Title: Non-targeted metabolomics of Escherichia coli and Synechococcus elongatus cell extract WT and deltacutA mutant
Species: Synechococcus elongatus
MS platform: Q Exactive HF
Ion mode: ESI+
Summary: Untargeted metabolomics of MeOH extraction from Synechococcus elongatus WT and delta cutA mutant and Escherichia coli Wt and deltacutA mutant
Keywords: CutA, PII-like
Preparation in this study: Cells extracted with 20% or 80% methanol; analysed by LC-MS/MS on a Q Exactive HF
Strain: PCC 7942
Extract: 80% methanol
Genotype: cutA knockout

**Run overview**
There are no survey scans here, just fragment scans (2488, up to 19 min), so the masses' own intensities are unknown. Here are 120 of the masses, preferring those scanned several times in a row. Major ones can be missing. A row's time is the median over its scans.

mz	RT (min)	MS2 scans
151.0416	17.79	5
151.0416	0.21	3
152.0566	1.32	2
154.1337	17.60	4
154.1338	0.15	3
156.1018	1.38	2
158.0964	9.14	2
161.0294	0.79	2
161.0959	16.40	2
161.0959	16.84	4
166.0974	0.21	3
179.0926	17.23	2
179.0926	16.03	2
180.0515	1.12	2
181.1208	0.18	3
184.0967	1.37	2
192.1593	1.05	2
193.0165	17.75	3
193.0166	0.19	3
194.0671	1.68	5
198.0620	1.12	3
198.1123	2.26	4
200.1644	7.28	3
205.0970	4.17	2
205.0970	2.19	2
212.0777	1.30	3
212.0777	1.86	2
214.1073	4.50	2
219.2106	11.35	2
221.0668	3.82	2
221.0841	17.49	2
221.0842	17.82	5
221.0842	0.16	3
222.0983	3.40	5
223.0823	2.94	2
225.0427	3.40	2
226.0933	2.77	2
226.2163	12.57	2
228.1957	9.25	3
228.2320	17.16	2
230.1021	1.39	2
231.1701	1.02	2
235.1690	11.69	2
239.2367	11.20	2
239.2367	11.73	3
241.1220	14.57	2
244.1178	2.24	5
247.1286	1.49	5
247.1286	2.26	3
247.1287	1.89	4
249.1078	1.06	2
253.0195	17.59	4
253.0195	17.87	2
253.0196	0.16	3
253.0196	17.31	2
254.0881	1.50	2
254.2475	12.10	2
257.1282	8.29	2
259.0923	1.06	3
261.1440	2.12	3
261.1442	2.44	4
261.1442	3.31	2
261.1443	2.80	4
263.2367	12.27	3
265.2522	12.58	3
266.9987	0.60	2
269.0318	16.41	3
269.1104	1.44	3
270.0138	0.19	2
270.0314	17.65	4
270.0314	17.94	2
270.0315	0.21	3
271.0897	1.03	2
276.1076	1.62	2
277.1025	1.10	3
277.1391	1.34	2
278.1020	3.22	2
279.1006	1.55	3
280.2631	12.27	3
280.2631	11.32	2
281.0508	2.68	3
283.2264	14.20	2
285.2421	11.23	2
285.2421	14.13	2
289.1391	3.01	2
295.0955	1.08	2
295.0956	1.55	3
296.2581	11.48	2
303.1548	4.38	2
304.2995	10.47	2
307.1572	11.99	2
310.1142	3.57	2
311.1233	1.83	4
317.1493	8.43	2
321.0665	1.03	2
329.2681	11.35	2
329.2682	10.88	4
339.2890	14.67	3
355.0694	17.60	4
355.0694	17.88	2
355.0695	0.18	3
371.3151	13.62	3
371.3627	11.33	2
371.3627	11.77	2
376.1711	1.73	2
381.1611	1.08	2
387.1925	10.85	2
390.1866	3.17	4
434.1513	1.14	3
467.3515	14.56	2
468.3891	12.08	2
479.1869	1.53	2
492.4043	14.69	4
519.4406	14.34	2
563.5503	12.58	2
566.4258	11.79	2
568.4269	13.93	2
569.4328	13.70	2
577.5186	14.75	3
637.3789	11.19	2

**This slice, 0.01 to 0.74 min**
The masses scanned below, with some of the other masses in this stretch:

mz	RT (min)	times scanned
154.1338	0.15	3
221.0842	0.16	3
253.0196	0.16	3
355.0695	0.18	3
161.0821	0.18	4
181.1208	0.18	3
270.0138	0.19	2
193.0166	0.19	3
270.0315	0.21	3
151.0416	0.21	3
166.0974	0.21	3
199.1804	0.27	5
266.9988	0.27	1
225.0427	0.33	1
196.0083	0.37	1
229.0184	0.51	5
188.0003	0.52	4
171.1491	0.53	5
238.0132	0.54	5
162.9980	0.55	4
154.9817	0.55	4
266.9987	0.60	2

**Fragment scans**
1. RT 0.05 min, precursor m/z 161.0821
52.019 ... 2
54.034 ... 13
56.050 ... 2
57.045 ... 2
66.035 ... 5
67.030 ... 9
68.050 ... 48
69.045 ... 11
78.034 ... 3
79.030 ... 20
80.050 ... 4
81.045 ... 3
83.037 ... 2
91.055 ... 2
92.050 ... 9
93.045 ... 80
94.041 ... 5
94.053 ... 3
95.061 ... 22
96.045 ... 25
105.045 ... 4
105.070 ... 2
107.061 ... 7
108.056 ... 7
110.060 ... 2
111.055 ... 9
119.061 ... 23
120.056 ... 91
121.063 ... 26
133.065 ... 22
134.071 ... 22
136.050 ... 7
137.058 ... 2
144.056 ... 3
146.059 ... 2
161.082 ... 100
Ion formula C8H9N4+; adduct and structure open.
Annotated peaks:
- 54.034 C3H4N+
- 66.035 C4H4N+ (loss of C4H5N3)
- 67.030 C3H3N2+ (loss of C5H6N2)
- 68.050 C4H6N+ (loss of C4H3N3)
- 69.045 C3H5N2+ (loss of C5H4N2)
- 79.030 C4H3N2+ (loss of C4H6N2)
- 80.050 C5H6N+ (loss of C3H3N3)
- 92.050 C6H6N+ (loss of C2H3N3)
- 93.045 C5H5N2+ (loss of C3H4N2)
- 94.041 C4H4N3+ (loss of C4H5N)
- 95.061 C5H7N2+ (loss of C3H2N2)
- 107.061 C6H7N2+ (loss of C2H2N2)
- 108.056 C5H6N3+ (loss of C3H3N)
- 119.061 C7H7N2+ (loss of CH2N2)
- 120.056 C6H6N3+ (loss of C2H3N)
- 121.063 C6H7N3+•
- 134.071 C7H8N3+ (loss of HCN)
- 161.082 C8H9N4+ (precursor)

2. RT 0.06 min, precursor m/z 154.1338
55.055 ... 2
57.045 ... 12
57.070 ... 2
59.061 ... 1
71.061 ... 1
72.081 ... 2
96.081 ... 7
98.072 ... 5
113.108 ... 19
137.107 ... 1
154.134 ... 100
Ion formula C8H16N3+; adduct and structure open.
Annotated peaks:
- 55.055 C4H7+ (loss of C4H9N3)
- 57.045 C2H5N2+ (loss of C6H11N)
- 57.070 C4H9+ (loss of C4H7N3)
- 59.061 C2H7N2+ (loss of C6H9N)
- 71.061 C3H7N2+ (loss of C5H9N)
- 72.081 C4H10N+ (loss of C4H6N2)
- 96.081 C6H10N+ (loss of C2H6N2)
- 98.072 C4H8N3+ (loss of C4H8)
- 113.108 C6H13N2+ (loss of C2H3N)
- 137.107 C8H13N2+ (loss of NH3)
- 154.134 C8H16N3+ (precursor)

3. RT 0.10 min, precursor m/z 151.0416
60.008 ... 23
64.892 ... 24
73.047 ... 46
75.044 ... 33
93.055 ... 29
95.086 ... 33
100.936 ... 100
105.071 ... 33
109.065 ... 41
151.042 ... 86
Low-mass fragments fit 93.055 C3H9O3+, 75.044 C3H7O2+.

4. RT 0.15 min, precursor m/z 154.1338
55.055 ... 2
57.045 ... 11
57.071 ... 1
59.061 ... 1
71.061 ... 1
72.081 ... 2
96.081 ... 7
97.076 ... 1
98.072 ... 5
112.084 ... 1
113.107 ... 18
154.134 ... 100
Ion formula C8H16N3+; adduct and structure open.
Annotated peaks:
- 55.055 C4H7+ (loss of C4H9N3)
- 57.045 C2H5N2+ (loss of C6H11N)
- 57.071 C4H9+ (loss of C4H7N3)
- 71.061 C3H7N2+ (loss of C5H9N)
- 72.081 C4H10N+ (loss of C4H6N2)
- 96.081 C6H10N+ (loss of C2H6N2)
- 97.076 C5H9N2+ (loss of C3H7N)
- 98.072 C4H8N3+ (loss of C4H8)
- 113.107 C6H13N2+ (loss of C2H3N)
- 154.134 C8H16N3+ (precursor)

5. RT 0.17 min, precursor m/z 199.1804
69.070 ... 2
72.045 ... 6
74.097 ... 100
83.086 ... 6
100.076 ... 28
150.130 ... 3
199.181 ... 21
Likely formula C11H22N2O ([M+H]+, ion C11H23N2O+). Likely class: Organic carbonic acids and derivatives.
Annotated peaks:
- 72.045 C3H6NO+
- 74.097 C4H12N+
- 83.086 C6H11+
- 100.076 C5H10NO+ (loss of C6H13N)
- 199.181 C11H23N2O+ (precursor)
Possible structures for C11H22N2O [M+H]+ (probability):
- 3-cyclohexyl-1,1-diethylurea, CCN(CC)C(=O)NC1CCCCC1: 20%
- other: 80%

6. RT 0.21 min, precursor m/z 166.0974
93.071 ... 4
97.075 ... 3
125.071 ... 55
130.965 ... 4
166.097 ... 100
Ion formula C8H12N3O+; adduct and structure open.
Annotated peaks:
- 93.071 C7H9+ (loss of CH3N3O)
- 125.071 C6H9N2O+ (loss of C2H3N)
- 166.097 C8H12N3O+ (precursor)

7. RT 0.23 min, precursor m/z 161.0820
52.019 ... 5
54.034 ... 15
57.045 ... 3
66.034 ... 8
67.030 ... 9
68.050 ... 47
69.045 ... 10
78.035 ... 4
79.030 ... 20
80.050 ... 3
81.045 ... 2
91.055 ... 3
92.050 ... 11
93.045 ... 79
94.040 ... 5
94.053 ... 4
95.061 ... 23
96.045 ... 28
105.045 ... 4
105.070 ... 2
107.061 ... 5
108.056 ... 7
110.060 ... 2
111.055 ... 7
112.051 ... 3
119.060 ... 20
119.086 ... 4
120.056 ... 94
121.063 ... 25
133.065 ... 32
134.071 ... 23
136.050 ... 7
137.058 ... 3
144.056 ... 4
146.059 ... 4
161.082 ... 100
Ion formula C8H9N4+; adduct and structure open.
Annotated peaks:
- 52.019 C3H2N+
- 54.034 C3H4N+
- 66.034 C4H4N+ (loss of C4H5N3)
- 67.030 C3H3N2+ (loss of C5H6N2)
- 68.050 C4H6N+ (loss of C4H3N3)
- 69.045 C3H5N2+ (loss of C5H4N2)
- 78.035 C5H4N+ (loss of C3H5N3)
- 79.030 C4H3N2+ (loss of C4H6N2)
- 92.050 C6H6N+ (loss of C2H3N3)
- 93.045 C5H5N2+ (loss of C3H4N2)
- 94.040 C4H4N3+ (loss of C4H5N)
- 95.061 C5H7N2+ (loss of C3H2N2)
- 105.045 C6H5N2+ (loss of C2H4N2)
- 107.061 C6H7N2+ (loss of C2H2N2)
- 108.056 C5H6N3+ (loss of C3H3N)
- 119.060 C7H7N2+ (loss of CH2N2)
- 120.056 C6H6N3+ (loss of C2H3N)
- 121.063 C6H7N3+•
- 133.065 C7H7N3+•
- 134.071 C7H8N3+ (loss of HCN)
- 161.082 C8H9N4+ (precursor)

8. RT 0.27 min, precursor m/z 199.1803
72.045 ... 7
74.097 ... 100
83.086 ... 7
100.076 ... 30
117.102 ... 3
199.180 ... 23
Likely formula C11H22N2O ([M+H]+, ion C11H23N2O+). Likely class: Organic carbonic acids and derivatives.
Annotated peaks:
- 72.045 C3H6NO+
- 74.097 C4H12N+
- 83.086 C6H11+
- 100.076 C5H10NO+ (loss of C6H13N)
- 199.180 C11H23N2O+ (precursor)
Possible structures for C11H22N2O [M+H]+ (probability):
- 3-cyclohexyl-1,1-diethylurea, CCN(CC)C(=O)NC1CCCCC1: 20%
- other: 80%

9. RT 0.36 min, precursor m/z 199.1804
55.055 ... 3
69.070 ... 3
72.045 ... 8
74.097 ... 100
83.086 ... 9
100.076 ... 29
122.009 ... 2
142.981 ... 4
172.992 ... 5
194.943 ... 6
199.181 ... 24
Likely formula C11H22N2O ([M+H]+, ion C11H23N2O+). Likely class: Organic carbonic acids and derivatives.
Annotated peaks:
- 72.045 C3H6NO+
- 74.097 C4H12N+
- 83.086 C6H11+
- 100.076 C5H10NO+ (loss of C6H13N)
- 199.181 C11H23N2O+ (precursor)
Possible structures for C11H22N2O [M+H]+ (probability):
- 3-cyclohexyl-1,1-diethylurea, CCN(CC)C(=O)NC1CCCCC1: 20%
- other: 80%

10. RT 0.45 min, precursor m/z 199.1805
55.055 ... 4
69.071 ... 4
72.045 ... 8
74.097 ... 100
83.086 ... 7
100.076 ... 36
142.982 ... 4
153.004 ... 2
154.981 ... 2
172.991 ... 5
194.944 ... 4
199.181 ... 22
Likely formula C11H22N2O ([M+H]+, ion C11H23N2O+). Likely class: Organic carbonic acids and derivatives.
Annotated peaks:
- 55.055 C4H7+
- 69.071 C5H9+
- 72.045 C3H6NO+
- 74.097 C4H12N+
- 83.086 C6H11+
- 100.076 C5H10NO+ (loss of C6H13N)
- 199.181 C11H23N2O+ (precursor)
Possible structures for C11H22N2O [M+H]+ (probability):
- 3-cyclohexyl-1,1-diethylurea, CCN(CC)C(=O)NC1CCCCC1: 20%
- other: 80%

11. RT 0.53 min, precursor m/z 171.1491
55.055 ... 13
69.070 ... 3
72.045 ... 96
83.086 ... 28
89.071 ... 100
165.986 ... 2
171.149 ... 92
Likely formula C9H18N2O ([M+H]+, ion C9H19N2O+).
Annotated peaks:
- 55.055 C4H7+
- 72.045 C3H6NO+ (loss of C6H13N)
- 83.086 C6H11+ (loss of C3H8N2O)
- 89.071 C3H9N2O+ (loss of C6H10)
- 171.149 C9H19N2O+ (precursor)
Possible structures for C9H18N2O [M+H]+ (probability):
- 3-Cyclohexyl-1,1-dimethylurea, CN(C)C(=O)NC1CCCCC1: 28%
- other: 72%

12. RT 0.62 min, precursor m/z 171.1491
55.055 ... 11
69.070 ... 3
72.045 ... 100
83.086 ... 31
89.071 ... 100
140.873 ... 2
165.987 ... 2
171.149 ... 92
Likely formula C9H18N2O ([M+H]+, ion C9H19N2O+).
Annotated peaks:
- 55.055 C4H7+
- 72.045 C3H6NO+ (loss of C6H13N)
- 83.086 C6H11+ (loss of C3H8N2O)
- 89.071 C3H9N2O+ (loss of C6H10)
- 171.149 C9H19N2O+ (precursor)
Possible structures for C9H18N2O [M+H]+ (probability):
- 3-Cyclohexyl-1,1-dimethylurea, CN(C)C(=O)NC1CCCCC1: 28%
- other: 72%

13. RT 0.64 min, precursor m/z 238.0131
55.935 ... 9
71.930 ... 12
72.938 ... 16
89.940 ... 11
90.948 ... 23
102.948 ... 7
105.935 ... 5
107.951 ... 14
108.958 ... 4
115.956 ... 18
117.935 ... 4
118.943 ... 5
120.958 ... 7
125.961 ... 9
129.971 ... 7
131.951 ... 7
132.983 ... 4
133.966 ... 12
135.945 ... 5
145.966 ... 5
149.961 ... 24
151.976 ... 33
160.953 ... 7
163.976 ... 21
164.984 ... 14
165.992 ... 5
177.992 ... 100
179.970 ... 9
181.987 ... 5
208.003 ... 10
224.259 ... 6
Likely inorganic or metal-containing ion.

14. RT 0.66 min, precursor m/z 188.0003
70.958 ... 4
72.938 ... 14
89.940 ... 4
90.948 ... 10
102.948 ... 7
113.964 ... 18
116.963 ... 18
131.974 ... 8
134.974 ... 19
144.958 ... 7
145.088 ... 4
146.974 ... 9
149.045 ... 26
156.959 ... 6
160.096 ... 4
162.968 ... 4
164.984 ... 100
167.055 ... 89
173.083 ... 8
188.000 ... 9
Likely inorganic or metal-containing ion.

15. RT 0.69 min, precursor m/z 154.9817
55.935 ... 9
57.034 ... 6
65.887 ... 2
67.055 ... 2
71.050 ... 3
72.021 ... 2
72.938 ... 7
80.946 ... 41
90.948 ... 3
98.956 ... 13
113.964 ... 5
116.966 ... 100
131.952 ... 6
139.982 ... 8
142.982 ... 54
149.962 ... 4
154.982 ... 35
Likely inorganic or metal-containing ion.

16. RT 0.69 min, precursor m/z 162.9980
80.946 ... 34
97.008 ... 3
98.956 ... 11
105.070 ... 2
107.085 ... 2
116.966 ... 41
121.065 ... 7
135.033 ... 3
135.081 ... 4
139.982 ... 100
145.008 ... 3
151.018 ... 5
Likely inorganic or metal-containing ion.

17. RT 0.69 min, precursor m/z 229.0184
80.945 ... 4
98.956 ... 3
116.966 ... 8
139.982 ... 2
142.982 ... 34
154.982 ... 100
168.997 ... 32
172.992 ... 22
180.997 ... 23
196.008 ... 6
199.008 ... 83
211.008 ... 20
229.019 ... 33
Losses from the precursor: H2O to 211.008, CH2O to 199.008, C2H4O2 to 168.997.

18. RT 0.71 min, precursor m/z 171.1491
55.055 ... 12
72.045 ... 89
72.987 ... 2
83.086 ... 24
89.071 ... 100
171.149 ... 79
Likely formula C9H18N2O ([M+H]+, ion C9H19N2O+).
Annotated peaks:
- 55.055 C4H7+
- 72.045 C3H6NO+ (loss of C6H13N)
- 83.086 C6H11+ (loss of C3H8N2O)
- 89.071 C3H9N2O+ (loss of C6H10)
- 171.149 C9H19N2O+ (precursor)
Possible structures for C9H18N2O [M+H]+ (probability):
- 3-Cyclohexyl-1,1-dimethylurea, CN(C)C(=O)NC1CCCCC1: 28%
- other: 72%

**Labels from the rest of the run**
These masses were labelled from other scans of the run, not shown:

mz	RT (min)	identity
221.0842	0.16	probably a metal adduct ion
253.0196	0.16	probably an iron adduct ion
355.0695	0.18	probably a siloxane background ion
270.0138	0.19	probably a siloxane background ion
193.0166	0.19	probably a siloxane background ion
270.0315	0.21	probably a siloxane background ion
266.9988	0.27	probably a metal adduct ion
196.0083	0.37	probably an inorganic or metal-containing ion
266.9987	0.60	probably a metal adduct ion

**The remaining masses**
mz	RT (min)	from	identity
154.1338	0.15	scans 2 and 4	C8H16N3+
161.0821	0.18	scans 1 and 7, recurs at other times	C8H9N4+ (perhaps background, or a peak's tail)
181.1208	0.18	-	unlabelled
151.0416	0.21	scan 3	unlabelled
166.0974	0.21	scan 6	C8H12N3O+
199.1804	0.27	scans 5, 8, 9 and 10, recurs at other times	probably C11H22N2O [M+H]+ (perhaps background, or a peak's tail)
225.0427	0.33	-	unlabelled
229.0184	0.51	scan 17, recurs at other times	unlabelled (perhaps background, or a peak's tail)
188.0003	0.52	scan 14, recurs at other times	probably an inorganic or metal-containing ion (perhaps background, or a peak's tail)
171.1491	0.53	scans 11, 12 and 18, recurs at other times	probably C9H18N2O [M+H]+ (perhaps background, or a peak's tail)
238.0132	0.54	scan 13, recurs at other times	probably an inorganic or metal-containing ion (perhaps background, or a peak's tail)
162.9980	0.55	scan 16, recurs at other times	probably an inorganic or metal-containing ion (perhaps background, or a peak's tail)
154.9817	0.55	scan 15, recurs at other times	probably an inorganic or metal-containing ion (perhaps background, or a peak's tail)